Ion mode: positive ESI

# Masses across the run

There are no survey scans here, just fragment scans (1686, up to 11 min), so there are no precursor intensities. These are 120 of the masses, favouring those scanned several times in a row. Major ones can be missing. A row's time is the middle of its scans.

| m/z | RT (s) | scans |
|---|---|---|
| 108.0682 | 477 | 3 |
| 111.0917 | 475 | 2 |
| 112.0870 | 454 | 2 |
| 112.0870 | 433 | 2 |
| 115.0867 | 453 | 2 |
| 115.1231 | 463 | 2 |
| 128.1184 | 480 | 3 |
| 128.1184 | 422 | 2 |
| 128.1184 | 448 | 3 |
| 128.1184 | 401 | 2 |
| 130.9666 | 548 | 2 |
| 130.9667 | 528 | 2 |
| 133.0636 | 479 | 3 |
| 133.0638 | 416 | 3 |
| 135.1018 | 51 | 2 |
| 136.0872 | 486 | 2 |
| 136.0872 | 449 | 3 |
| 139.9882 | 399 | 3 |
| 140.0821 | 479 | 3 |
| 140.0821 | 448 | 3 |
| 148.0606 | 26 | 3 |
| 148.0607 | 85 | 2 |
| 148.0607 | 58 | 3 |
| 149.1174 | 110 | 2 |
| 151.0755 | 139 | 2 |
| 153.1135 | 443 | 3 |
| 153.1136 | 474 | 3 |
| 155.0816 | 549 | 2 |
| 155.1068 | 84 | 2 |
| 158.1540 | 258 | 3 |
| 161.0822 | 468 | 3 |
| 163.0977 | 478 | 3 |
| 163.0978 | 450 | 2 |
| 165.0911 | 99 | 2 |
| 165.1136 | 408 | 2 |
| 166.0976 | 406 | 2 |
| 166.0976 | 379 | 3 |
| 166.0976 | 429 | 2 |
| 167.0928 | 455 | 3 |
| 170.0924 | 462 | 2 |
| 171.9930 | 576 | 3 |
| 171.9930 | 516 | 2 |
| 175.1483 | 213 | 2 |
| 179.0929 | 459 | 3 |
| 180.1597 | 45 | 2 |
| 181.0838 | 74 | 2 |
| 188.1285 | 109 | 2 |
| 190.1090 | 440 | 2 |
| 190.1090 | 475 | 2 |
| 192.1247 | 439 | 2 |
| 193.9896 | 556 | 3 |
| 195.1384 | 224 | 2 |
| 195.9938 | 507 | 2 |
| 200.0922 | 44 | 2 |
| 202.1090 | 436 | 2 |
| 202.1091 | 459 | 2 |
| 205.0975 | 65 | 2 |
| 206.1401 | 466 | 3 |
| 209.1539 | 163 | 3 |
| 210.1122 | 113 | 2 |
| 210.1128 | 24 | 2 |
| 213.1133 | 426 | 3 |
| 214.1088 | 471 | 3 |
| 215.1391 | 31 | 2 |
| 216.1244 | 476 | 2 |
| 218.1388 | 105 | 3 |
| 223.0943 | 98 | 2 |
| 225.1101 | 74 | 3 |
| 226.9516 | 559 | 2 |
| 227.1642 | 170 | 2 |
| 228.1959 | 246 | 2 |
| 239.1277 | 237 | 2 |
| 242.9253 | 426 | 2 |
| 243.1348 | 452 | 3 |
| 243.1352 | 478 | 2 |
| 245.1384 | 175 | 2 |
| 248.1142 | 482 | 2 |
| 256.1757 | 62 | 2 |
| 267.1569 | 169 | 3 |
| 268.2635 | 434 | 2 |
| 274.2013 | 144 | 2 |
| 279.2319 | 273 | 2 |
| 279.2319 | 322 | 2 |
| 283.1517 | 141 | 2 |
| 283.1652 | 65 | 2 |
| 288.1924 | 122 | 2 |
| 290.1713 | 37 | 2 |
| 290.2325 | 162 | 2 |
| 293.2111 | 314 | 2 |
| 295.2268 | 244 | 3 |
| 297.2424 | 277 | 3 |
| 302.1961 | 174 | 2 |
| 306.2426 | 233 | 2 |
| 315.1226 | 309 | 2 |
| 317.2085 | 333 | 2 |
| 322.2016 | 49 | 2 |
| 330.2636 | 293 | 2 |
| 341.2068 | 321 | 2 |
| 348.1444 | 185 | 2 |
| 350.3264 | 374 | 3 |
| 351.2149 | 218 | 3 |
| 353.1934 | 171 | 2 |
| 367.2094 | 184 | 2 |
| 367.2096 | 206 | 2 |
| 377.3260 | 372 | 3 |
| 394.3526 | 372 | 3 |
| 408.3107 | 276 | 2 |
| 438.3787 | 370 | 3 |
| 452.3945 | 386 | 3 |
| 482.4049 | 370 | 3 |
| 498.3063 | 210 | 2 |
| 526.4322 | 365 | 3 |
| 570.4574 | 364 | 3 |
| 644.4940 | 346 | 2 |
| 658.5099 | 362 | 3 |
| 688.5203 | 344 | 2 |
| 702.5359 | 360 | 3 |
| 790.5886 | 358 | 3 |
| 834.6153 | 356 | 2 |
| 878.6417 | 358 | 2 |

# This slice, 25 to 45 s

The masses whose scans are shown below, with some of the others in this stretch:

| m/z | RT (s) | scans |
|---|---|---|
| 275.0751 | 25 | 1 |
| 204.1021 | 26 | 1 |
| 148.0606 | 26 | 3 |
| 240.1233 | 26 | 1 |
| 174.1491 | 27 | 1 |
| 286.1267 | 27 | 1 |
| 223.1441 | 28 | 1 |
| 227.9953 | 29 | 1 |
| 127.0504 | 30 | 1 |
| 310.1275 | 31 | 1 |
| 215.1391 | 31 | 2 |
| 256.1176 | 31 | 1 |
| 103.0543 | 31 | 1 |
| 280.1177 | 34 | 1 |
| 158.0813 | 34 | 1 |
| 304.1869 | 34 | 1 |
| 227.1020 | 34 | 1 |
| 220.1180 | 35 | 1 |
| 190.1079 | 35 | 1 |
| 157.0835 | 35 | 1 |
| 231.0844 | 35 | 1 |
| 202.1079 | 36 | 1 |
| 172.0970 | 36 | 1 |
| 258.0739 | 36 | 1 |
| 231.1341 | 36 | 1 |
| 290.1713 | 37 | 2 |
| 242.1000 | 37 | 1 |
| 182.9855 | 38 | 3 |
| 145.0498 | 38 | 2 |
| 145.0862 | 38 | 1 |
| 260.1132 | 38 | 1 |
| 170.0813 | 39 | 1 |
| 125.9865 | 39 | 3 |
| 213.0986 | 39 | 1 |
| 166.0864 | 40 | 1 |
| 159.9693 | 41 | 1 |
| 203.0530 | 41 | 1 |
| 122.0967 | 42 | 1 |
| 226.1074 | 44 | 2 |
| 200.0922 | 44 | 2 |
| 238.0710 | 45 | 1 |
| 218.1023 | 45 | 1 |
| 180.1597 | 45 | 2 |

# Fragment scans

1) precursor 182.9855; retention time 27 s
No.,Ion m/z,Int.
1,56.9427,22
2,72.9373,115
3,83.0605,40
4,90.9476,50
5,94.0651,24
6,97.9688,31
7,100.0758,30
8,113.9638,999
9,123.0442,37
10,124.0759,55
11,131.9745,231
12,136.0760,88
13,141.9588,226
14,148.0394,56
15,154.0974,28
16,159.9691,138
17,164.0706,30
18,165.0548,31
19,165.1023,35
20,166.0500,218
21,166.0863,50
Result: Likely inorganic or metal-containing ion.

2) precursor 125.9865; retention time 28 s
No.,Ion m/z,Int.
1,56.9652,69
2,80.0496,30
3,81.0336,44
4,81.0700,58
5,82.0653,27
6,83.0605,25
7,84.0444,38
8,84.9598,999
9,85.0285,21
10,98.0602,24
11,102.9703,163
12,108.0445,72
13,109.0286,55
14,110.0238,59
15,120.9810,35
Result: Probably not a sample metabolite as such: calcium adduct ion, CaC3H4NO2+.

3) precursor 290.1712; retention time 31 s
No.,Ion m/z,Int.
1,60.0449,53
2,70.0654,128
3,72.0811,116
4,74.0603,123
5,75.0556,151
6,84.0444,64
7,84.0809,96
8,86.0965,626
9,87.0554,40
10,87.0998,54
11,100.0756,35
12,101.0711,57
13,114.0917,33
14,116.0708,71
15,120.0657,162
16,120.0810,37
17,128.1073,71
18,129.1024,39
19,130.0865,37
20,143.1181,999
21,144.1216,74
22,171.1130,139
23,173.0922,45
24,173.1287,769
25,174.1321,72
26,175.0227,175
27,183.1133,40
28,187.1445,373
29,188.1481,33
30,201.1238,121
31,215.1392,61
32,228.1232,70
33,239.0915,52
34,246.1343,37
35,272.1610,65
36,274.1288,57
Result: Likely formula C12H23N3O5 ([M+H]+, ion C12H24N3O5+).
Assigned peaks:
  60.0449 = C2H6NO+
  70.0654 = C4H8N+
  72.0811 = C4H10N+
  74.0603 = C3H8NO+
  75.0556 = C2H7N2O+
  84.0444 = C4H6NO+
  84.0809 = C5H10N+
  86.0965 = C5H12N+
  101.0711 = C4H9N2O+
  116.0708 = C5H10NO2+
  120.0657 = C4H10NO3+
  128.1073 = C7H14NO+
  143.1181 = C7H15N2O+
  171.1130 = C8H15N2O2+
  173.0922 = C7H13N2O3+
  173.1287 = C8H17N2O2+
  183.1133 = C9H15N2O2+
  187.1445 = C9H19N2O2+
  201.1238 = C9H17N2O3+ (C3H7NO2 lost)
  215.1392 = C10H19N2O3+ (C2H5NO2 lost)
  228.1232 = C11H18NO4+ (CH6N2O lost)
  272.1610 = C12H22N3O4+ (H2O lost)

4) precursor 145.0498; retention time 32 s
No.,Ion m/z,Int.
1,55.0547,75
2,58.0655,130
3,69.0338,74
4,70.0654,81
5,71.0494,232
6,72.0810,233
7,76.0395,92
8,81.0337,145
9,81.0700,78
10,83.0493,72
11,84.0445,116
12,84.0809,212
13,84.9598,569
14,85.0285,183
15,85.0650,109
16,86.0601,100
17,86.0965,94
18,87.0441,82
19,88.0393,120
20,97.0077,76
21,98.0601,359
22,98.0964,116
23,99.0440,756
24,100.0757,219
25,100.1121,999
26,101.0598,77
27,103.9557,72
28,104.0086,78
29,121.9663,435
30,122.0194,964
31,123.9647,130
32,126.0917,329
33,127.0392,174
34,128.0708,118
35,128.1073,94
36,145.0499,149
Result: Mass differences fit H2O to 127.0392, CH2O2 to 99.0440, C2H4O2 to 85.0285, C2H2O3 to 71.0494. Small ions: 127.0392 C6H7O3+, 101.0598 C5H9O2+, 99.0440 C5H7O2+, 88.0393 C3H6NO2+, 87.0441 C4H7O2+, 85.0650 C5H9O+, 85.0285 C4H5O2+, 84.0445 C4H6NO+, 83.0493 C5H7O+, 81.0337 C5H5O+, 76.0395 C2H6NO2+, 71.0494 C4H7O+, 69.0338 C4H5O+, 55.0547 C4H7+.

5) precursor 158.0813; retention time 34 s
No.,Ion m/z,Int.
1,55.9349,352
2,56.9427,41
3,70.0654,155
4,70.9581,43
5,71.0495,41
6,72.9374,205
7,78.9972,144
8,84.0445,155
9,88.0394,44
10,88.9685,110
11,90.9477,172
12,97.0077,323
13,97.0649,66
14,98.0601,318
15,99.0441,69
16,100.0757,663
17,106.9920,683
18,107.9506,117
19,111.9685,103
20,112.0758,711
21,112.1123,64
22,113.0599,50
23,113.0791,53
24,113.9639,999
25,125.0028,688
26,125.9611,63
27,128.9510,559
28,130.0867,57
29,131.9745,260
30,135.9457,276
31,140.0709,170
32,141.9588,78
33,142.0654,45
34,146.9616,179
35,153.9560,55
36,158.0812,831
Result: Likely formula C7H11NO3 ([M+H]+, ion C7H12NO3+). Some main peaks are unassigned, so the spectrum may be mixed.

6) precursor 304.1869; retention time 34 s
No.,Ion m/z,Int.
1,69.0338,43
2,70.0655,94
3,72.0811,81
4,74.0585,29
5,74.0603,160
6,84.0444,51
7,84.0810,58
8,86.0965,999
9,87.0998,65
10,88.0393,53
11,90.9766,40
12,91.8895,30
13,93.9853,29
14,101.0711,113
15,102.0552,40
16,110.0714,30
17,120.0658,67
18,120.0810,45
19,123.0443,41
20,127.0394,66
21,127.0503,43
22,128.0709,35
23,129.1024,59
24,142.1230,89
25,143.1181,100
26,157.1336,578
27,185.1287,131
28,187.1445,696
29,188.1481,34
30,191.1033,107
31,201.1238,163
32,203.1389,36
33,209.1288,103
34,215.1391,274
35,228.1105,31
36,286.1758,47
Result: Likely formula C13H25N3O5 ([M+H]+, ion C13H26N3O5+).
Structure candidates for C13H25N3O5 [M+H]+, most likely first:
  Ile-Ala-Thr, CCC(C)C(N)C(=O)NC(C)C(=O)NC(C(=O)O)C(C)O: 23%
  Leu-Ala-Thr, CC(C)CC(N)C(=O)NC(C)C(=O)NC(C(=O)O)C(C)O: 6%
  none of these: 71%
Assigned peaks:
  69.0338 = C4H5O+
  70.0655 = C4H8N+
  72.0811 = C4H10N+
  74.0603 = C3H8NO+
  84.0444 = C4H6NO+
  84.0810 = C5H10N+
  86.0965 = C5H12N+
  88.0393 = C3H6NO2+
  101.0711 = C4H9N2O+
  102.0552 = C4H8NO2+
  120.0658 = C4H10NO3+
  120.0810 = C8H10N+
  123.0443 = C7H7O2+
  127.0394 = C6H7O3+
  127.0503 = C5H7N2O2+
  129.1024 = C6H13N2O+
  142.1230 = C8H16NO+
  143.1181 = C7H15N2O+
  157.1336 = C8H17N2O+
  185.1287 = C9H17N2O2+
  187.1445 = C9H19N2O2+
  191.1033 = C7H15N2O4+
  201.1238 = C9H17N2O3+
  209.1288 = C11H17N2O2+
  215.1391 = C10H19N2O3+ (C3H7NO2 lost)
  286.1758 = C13H24N3O4+ (H2O lost)

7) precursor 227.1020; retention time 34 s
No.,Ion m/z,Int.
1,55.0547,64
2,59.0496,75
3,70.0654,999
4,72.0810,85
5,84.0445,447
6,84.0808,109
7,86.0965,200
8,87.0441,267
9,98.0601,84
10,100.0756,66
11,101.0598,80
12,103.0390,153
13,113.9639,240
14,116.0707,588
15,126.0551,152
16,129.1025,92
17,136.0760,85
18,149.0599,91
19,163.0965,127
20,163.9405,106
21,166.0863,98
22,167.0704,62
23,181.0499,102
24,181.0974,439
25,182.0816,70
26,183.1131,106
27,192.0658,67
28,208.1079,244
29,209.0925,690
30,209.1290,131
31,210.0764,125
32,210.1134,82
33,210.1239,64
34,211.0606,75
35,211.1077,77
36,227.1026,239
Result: Likely formula C10H14N2O4 ([M+H]+, ion C10H15N2O4+). This scan alone may not settle the call.
Assigned peaks:
  55.0547 = C4H7+
  59.0496 = C3H7O+
  70.0654 = C4H8N+
  72.0810 = C4H10N+
  84.0445 = C4H6NO+
  84.0808 = C5H10N+
  86.0965 = C5H12N+
  87.0441 = C4H7O2+
  98.0601 = C5H8NO+
  100.0756 = C5H10NO+
  101.0598 = C5H9O2+
  103.0390 = C4H7O3+
  116.0707 = C5H10NO2+
  126.0551 = C6H8NO2+
  129.1025 = C6H13N2O+ (C4H2O3 lost)
  136.0760 = C8H10NO+ (C2H5NO3 lost)
  149.0599 = C9H9O2+ (CH6N2O2 lost)
  166.0863 = C9H12NO2+ (CH3NO2 lost)
  167.0704 = C9H11O3+ (CH4N2O lost)
  181.0499 = C9H9O4+ (CH6N2 lost)
  181.0974 = C9H13N2O2+ (CH2O2 lost)
  182.0816 = C9H12NO3+ (CH3NO lost)
  183.1131 = C9H15N2O2+ (CO2 lost)
  192.0658 = C10H10NO3+ (H2O + NH3 lost)
  209.0925 = C10H13N2O3+ (H2O lost)
  210.0764 = C10H12NO4+ (NH3 lost)
  227.1026 = C10H15N2O4+ (precursor)

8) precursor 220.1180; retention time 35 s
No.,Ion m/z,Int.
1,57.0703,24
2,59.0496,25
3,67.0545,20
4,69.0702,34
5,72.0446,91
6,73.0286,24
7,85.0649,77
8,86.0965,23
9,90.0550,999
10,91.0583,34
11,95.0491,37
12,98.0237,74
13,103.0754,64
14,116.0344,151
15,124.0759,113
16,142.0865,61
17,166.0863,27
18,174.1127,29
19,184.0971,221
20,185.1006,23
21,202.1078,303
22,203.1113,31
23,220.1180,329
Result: C9H17NO5, seen as [M+H]+. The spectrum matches pantothenic acid, CC(C)(CO)C(O)C(=O)NCCC(=O)O (MSI level 2). Isomers are not excluded.
Assigned peaks:
  57.0703 = C4H9+
  59.0496 = C3H7O+
  67.0545 = C5H7+
  69.0702 = C5H9+
  72.0446 = C3H6NO+
  73.0286 = C3H5O2+
  85.0649 = C5H9O+
  86.0965 = C5H12N+
  90.0550 = C3H8NO2+
  95.0491 = C6H7O+
  98.0237 = C4H4NO2+
  103.0754 = C5H11O2+
  116.0344 = C4H6NO3+
  124.0759 = C7H10NO+
  142.0865 = C7H12NO2+ (C2H6O3 lost)
  166.0863 = C9H12NO2+ (3 H2O lost)
  174.1127 = C8H16NO3+ (CH2O2 lost)
  184.0971 = C9H14NO3+ (2 H2O lost)
  202.1078 = C9H16NO4+ (H2O lost)
  220.1180 = C9H18NO5+ (precursor)

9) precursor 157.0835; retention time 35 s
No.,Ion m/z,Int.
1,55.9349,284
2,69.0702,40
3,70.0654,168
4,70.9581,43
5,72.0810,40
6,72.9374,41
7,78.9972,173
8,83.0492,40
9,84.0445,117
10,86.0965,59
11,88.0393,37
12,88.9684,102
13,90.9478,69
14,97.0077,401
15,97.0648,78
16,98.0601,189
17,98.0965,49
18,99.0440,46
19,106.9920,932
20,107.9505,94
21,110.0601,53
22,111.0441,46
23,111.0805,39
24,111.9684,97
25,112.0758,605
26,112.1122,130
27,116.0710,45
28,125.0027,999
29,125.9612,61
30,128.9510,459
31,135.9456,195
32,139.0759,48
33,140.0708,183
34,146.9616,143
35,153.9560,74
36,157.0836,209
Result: Small ions: 112.0758 C6H10NO+, 110.0601 C6H8NO+, 98.0601 C5H8NO+, 84.0445 C4H6NO+.

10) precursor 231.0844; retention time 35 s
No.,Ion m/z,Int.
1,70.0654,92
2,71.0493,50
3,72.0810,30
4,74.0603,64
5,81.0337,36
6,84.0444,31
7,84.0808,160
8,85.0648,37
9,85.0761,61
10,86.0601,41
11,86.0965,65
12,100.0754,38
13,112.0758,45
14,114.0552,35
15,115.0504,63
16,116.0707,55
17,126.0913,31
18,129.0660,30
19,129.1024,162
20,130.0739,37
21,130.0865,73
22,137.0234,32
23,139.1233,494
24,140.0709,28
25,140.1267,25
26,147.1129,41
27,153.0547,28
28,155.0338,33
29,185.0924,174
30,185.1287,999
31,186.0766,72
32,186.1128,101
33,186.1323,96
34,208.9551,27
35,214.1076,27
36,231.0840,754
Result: Small ions: 115.0504 C4H7N2O2+, 85.0761 C4H9N2+, 84.0808 C5H10N+, 74.0603 C3H8NO+, 71.0493 C4H7O+, 70.0654 C4H8N+. Often a marker: 84.0808 (lysine or pipecolate immonium); isomers are possible.

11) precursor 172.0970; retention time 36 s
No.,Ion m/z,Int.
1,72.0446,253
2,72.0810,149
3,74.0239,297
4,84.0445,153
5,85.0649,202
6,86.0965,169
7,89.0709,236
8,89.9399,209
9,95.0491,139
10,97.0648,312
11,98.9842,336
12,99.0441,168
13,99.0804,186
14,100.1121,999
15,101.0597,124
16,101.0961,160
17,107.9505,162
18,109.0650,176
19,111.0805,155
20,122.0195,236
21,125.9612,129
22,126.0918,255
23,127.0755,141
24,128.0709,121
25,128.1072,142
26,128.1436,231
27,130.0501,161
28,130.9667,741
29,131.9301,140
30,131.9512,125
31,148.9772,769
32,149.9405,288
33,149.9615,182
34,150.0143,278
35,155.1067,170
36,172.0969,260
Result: Ion formula C8H14NO3+; adduct and structure open.
Assigned peaks:
  72.0446 = C3H6NO+
  72.0810 = C4H10N+
  74.0239 = C2H4NO2+ (C6H10O lost)
  84.0445 = C4H6NO+ (C4H8O2 lost)
  85.0649 = C5H9O+ (C3H5NO2 lost)
  86.0965 = C5H12N+ (C3H2O3 lost)
  95.0491 = C6H7O+ (C2H7NO2 lost)
  97.0648 = C6H9O+ (C2H5NO2 lost)
  99.0441 = C5H7O2+ (C3H7NO lost)
  99.0804 = C6H11O+ (C2H3NO2 lost)
  100.1121 = C6H14N+ (C2O3 lost)
  101.0597 = C5H9O2+ (C3H5NO lost)
  101.0961 = C6H13O+ (C2HNO2 lost)
  109.0650 = C7H9O+ (CH5NO2 lost)
  111.0805 = C7H11O+ (CH3NO2 lost)
  126.0918 = C7H12NO+ (CH2O2 lost)
  127.0755 = C7H11O2+ (CH3NO lost)
  128.0709 = C6H10NO2+ (C2H4O lost)
  128.1072 = C7H14NO+ (CO2 lost)
  130.0501 = C5H8NO3+ (C3H6 lost)
  172.0969 = C8H14NO3+ (precursor)

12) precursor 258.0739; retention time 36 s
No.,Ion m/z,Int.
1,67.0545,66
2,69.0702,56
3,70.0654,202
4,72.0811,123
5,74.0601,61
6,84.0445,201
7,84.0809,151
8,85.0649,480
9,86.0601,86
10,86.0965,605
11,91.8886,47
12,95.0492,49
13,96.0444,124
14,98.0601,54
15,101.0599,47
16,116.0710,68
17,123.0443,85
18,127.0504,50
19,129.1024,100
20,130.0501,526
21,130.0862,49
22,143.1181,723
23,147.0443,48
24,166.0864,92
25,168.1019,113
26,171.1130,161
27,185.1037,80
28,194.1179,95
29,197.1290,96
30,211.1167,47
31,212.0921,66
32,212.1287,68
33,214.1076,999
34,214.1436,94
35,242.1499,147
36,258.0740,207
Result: Elutes with scan 8, and the two masses fit one molecule, C9H17NO5, as [M+H]+ there and [M+K]+ here. From this scan alone: Ion formula probably C12H13NNaO4+. Another ion of the same compound would help confirm this.

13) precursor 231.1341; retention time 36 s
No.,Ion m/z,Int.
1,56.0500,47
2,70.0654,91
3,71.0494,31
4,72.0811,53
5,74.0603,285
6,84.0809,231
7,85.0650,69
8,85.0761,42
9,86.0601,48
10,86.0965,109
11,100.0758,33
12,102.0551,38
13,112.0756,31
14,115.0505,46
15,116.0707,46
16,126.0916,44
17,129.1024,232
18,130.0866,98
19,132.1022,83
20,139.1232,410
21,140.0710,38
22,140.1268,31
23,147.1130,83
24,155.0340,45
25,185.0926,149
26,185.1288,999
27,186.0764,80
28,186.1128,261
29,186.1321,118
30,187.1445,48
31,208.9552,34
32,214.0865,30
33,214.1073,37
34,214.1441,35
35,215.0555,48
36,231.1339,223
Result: Likely formula C10H18N2O4 ([M+H]+, ion C10H19N2O4+). Likely class: Carboxylic acids and derivatives.
Structure candidates for C10H18N2O4 [M+H]+, most likely first:
  CC(C)C(NN1CCCC1C(=O)O)C(=O)O: 11%
  none of these: 89%
Assigned peaks:
  56.0500 = C3H6N+
  70.0654 = C4H8N+
  72.0811 = C4H10N+
  74.0603 = C3H8NO+
  84.0809 = C5H10N+
  85.0650 = C5H9O+
  85.0761 = C4H9N2+
  86.0601 = C4H8NO+
  86.0965 = C5H12N+
  115.0505 = C4H7N2O2+
  116.0707 = C5H10NO2+
  126.0916 = C7H12NO+
  129.1024 = C6H13N2O+
  130.0866 = C6H12NO2+
  132.1022 = C6H14NO2+ (C4H5NO2 lost)
  139.1232 = C8H15N2+ (C2H4O4 lost)
  147.1130 = C6H15N2O2+ (C4H4O2 lost)
  185.0926 = C8H13N2O3+ (C2H6O lost)
  185.1288 = C9H17N2O2+ (CH2O2 lost)
  186.0764 = C8H12NO4+ (C2H7N lost)
  186.1128 = C9H16NO3+ (CH3NO lost)
  187.1445 = C9H19N2O2+ (CO2 lost)
  231.1339 = C10H19N2O4+ (precursor)

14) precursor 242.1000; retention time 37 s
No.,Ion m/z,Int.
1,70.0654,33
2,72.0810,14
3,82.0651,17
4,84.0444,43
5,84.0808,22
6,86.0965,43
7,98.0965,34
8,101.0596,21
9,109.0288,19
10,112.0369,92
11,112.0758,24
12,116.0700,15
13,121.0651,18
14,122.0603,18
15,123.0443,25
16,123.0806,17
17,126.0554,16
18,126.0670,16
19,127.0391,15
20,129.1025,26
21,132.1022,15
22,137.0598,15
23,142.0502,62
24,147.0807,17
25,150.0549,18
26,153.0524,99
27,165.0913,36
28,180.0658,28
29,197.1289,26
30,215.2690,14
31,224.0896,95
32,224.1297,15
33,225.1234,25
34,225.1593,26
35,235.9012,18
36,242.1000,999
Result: Comes out with scan 8, and the two masses fit one molecule, C9H17NO5, as [M+H]+ there and [M+Na]+ here. Likely pantothenic acid, CC(C)(CO)C(O)C(=O)NCCC(=O)O or a close isomer (C9H17NO5, [M+Na]+).
Structure candidates for C9H17NO5 [M+Na]+, most likely first:
  pantothenic acid, CC(C)(CO)C(O)C(=O)NCCC(=O)O: 48%
  2-[(2,4-dihydroxy-3,3-dimethylbutanoyl)amino]propanoic acid, CC(NC(=O)C(O)C(C)(C)CO)C(=O)O: 6%
  none of these: 46%
Assigned peaks:
  70.0654 = C4H8N+
  72.0810 = C4H10N+
  82.0651 = C5H8N+
  84.0444 = C4H6NO+
  84.0808 = C5H10N+
  86.0965 = C5H12N+
  98.0965 = C6H12N+
  101.0596 = C5H9O2+
  109.0288 = C6H5O2+
  112.0369 = C3H7NNaO2+
  112.0758 = C6H10NO+
  116.0700 = C5H10NO2+
  121.0651 = C8H9O+
  122.0603 = C7H8NO+
  123.0443 = C7H7O2+
  123.0806 = C8H11O+
  126.0554 = C6H8NO2+
  127.0391 = C6H7O3+
  132.1022 = C6H14NO2+
  137.0598 = C8H9O2+
  142.0502 = C6H8NO3+
  150.0549 = C8H8NO2+
  153.0524 = C6H10NaO3+ (C3H7NO2 lost)
  224.0896 = C9H15NNaO4+ (H2O lost)
  242.1000 = C9H17NNaO5+ (precursor)

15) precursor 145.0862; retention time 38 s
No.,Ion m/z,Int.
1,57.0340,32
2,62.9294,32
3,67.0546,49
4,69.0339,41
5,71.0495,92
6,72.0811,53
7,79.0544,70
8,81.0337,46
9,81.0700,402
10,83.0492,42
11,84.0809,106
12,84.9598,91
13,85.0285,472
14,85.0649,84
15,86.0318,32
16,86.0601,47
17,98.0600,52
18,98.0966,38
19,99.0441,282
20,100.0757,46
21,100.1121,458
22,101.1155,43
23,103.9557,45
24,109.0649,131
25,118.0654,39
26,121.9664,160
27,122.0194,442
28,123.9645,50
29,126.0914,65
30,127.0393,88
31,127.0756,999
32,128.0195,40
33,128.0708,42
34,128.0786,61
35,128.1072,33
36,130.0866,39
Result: Mass differences fit H2O to 127.0756, 2 H2O to 109.0649, C2H6O to 99.0441, CH2O2 + H2O to 81.0700. Small ions: 127.0756 C7H11O2+, 99.0441 C5H7O2+, 98.0600 C5H8NO+, 85.0649 C5H9O+, 85.0285 C4H5O2+, 84.0809 C5H10N+, 81.0700 C6H9+, 79.0544 C6H7+, 72.0811 C4H10N+, 71.0495 C4H7O+.

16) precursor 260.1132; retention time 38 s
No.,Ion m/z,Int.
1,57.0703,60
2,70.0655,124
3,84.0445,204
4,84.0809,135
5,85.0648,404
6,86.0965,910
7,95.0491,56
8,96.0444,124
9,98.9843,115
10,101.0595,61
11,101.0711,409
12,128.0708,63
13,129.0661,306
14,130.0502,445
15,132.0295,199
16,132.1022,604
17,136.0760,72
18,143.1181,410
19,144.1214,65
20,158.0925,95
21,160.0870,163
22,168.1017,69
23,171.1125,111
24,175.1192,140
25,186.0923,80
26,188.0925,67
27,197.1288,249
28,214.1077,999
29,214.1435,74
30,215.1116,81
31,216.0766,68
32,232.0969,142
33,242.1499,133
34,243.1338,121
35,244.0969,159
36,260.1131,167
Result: Likely formula C11H17NO6 ([M+H]+, ion C11H18NO6+).
Assigned peaks:
  57.0703 = C4H9+
  70.0655 = C4H8N+
  84.0445 = C4H6NO+
  84.0809 = C5H10N+
  85.0648 = C5H9O+
  86.0965 = C5H12N+
  95.0491 = C6H7O+
  96.0444 = C5H6NO+
  101.0595 = C5H9O2+
  128.0708 = C6H10NO2+
  130.0502 = C5H8NO3+
  132.0295 = C4H6NO4+
  132.1022 = C6H14NO2+
  136.0760 = C8H10NO+
  168.1017 = C9H14NO2+ (C2H4O4 lost)
  188.0925 = C8H14NO4+ (C3H4O2 lost)
  214.1077 = C10H16NO4+ (CH2O2 lost)
  260.1131 = C11H18NO6+ (precursor)

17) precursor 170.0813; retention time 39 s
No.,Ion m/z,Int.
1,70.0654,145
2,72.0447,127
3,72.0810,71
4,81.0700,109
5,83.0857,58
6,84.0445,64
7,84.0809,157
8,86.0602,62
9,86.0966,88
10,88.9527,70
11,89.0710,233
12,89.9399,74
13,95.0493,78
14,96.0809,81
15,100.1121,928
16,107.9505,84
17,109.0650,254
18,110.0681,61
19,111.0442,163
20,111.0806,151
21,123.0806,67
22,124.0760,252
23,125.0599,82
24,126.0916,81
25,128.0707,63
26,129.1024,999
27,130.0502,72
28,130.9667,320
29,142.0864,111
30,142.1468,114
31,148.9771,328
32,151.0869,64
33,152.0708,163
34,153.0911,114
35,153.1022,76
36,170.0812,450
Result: Ion formula C8H12NO3+; adduct and structure open. This scan alone may not settle the call. Some main peaks are unassigned, so the spectrum may be mixed.

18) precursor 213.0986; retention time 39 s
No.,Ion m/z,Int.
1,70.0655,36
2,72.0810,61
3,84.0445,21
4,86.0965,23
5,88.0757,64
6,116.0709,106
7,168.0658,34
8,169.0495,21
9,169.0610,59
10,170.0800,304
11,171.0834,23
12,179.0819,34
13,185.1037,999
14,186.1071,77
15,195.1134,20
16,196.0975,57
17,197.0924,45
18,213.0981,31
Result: Tentatively CN(C=O)c1c(N)n(C)c(=O)n(C)c1=O (C8H12N4O3, [M+H]+). Likely class: Diazines.
Structure candidates for C8H12N4O3 [M+H]+, most likely first:
  CN(C=O)c1c(N)n(C)c(=O)n(C)c1=O: 61%
  none of these: 39%
Assigned peaks:
  72.0810 = C4H10N+
  88.0757 = C4H10NO+
  116.0709 = C5H10NO2+ (C3H3N3O lost)
  169.0610 = C7H9N2O3+ (CH4N2 lost)
  170.0800 = C6H10N4O2+•
  185.1037 = C7H13N4O2+ (CO lost)
  213.0981 = C8H13N4O3+ (precursor)

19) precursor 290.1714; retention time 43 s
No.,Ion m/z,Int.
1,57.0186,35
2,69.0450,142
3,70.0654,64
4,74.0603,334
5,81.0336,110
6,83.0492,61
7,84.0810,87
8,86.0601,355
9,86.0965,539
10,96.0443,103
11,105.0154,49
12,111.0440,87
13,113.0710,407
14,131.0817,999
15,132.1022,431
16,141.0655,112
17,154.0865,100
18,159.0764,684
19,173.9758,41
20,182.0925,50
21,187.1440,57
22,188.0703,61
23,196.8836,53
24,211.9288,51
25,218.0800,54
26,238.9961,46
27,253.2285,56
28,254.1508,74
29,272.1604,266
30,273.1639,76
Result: Likely formula C12H23N3O5 ([M+H]+, ion C12H24N3O5+).
Structure candidates for C12H23N3O5 [M+H]+, most likely first:
  Gly-Thr-Leu, CC(C)CC(NC(=O)C(NC(=O)CN)C(C)O)C(=O)O: 12%
  Ser-Ala-Leu, CC(C)CC(NC(=O)C(C)NC(=O)C(N)CO)C(=O)O: 3%
  none of these: 85%
Assigned peaks:
  69.0450 = C3H5N2+
  70.0654 = C4H8N+
  74.0603 = C3H8NO+
  81.0336 = C5H5O+
  83.0492 = C5H7O+
  84.0810 = C5H10N+
  86.0601 = C4H8NO+
  86.0965 = C5H12N+
  96.0443 = C5H6NO+
  111.0440 = C6H7O2+
  113.0710 = C5H9N2O+
  131.0817 = C5H11N2O2+
  132.1022 = C6H14NO2+
  141.0655 = C6H9N2O2+
  154.0865 = C8H12NO2+
  159.0764 = C6H11N2O3+
  187.1440 = C9H19N2O2+
  254.1508 = C12H20N3O3+ (2 H2O lost)
  272.1604 = C12H22N3O4+ (H2O lost)

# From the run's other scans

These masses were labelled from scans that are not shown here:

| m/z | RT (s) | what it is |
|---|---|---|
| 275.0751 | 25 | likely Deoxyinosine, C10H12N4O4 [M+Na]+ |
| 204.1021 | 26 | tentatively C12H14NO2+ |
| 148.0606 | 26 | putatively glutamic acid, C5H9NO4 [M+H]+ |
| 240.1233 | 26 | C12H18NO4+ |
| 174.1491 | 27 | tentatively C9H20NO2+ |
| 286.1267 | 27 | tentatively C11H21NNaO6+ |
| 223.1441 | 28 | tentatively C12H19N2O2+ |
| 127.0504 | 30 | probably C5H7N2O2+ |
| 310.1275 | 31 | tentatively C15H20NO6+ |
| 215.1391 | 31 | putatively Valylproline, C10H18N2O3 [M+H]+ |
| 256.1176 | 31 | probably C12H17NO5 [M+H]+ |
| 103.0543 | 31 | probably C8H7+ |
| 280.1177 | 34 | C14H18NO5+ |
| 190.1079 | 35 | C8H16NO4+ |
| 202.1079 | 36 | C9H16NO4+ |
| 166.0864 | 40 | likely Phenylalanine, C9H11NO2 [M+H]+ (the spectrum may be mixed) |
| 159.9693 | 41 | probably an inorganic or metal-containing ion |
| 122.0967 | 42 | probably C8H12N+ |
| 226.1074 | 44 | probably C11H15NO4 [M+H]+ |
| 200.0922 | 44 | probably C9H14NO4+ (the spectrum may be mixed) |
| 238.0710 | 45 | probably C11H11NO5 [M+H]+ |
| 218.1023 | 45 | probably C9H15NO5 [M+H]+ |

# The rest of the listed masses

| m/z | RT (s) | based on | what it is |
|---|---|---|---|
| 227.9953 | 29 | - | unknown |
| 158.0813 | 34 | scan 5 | probably C7H11NO3 [M+H]+ (the spectrum may be mixed) |
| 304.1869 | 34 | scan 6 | probably C13H25N3O5 [M+H]+ |
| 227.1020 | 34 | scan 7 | probably C10H14N2O4 [M+H]+ |
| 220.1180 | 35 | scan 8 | putatively pantothenic acid, C9H17NO5 [M+H]+ |
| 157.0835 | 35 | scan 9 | unknown |
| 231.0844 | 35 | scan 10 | unknown |
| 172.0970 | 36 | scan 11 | C8H14NO3+ |
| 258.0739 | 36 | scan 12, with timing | tentatively C12H13NNaO4+, though it may just be [M+K]+ of the molecule that gives 220.1180 (putatively pantothenic acid) |
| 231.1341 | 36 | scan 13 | probably C10H18N2O4 [M+H]+ |
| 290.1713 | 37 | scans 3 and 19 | probably C12H23N3O5 [M+H]+ |
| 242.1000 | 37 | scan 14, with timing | probably [M+Na]+ of the molecule that gives 220.1180 (putatively pantothenic acid) |
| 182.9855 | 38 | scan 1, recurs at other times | probably an inorganic or metal-containing ion (perhaps background, or a peak's tail) |
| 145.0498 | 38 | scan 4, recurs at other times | unknown (perhaps background, or a peak's tail) |
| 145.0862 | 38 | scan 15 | unknown |
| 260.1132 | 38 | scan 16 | probably C11H17NO6 [M+H]+ |
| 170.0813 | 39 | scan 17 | probably C8H12NO3+ (the spectrum may be mixed) |
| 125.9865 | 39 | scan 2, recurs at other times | probably a calcium adduct ion (perhaps background, or a peak's tail) |
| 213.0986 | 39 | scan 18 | tentatively CN(C=O)c1c(N)n(C)c(=O)n(C)c1=O, C8H12N4O3 [M+H]+ |
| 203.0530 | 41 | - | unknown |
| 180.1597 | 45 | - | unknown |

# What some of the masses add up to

- At 35 s, 2 masses probably come from one molecule, putatively pantothenic acid (C9H17NO5): 220.1180 [M+H]+ and 242.1000 [M+Na]+.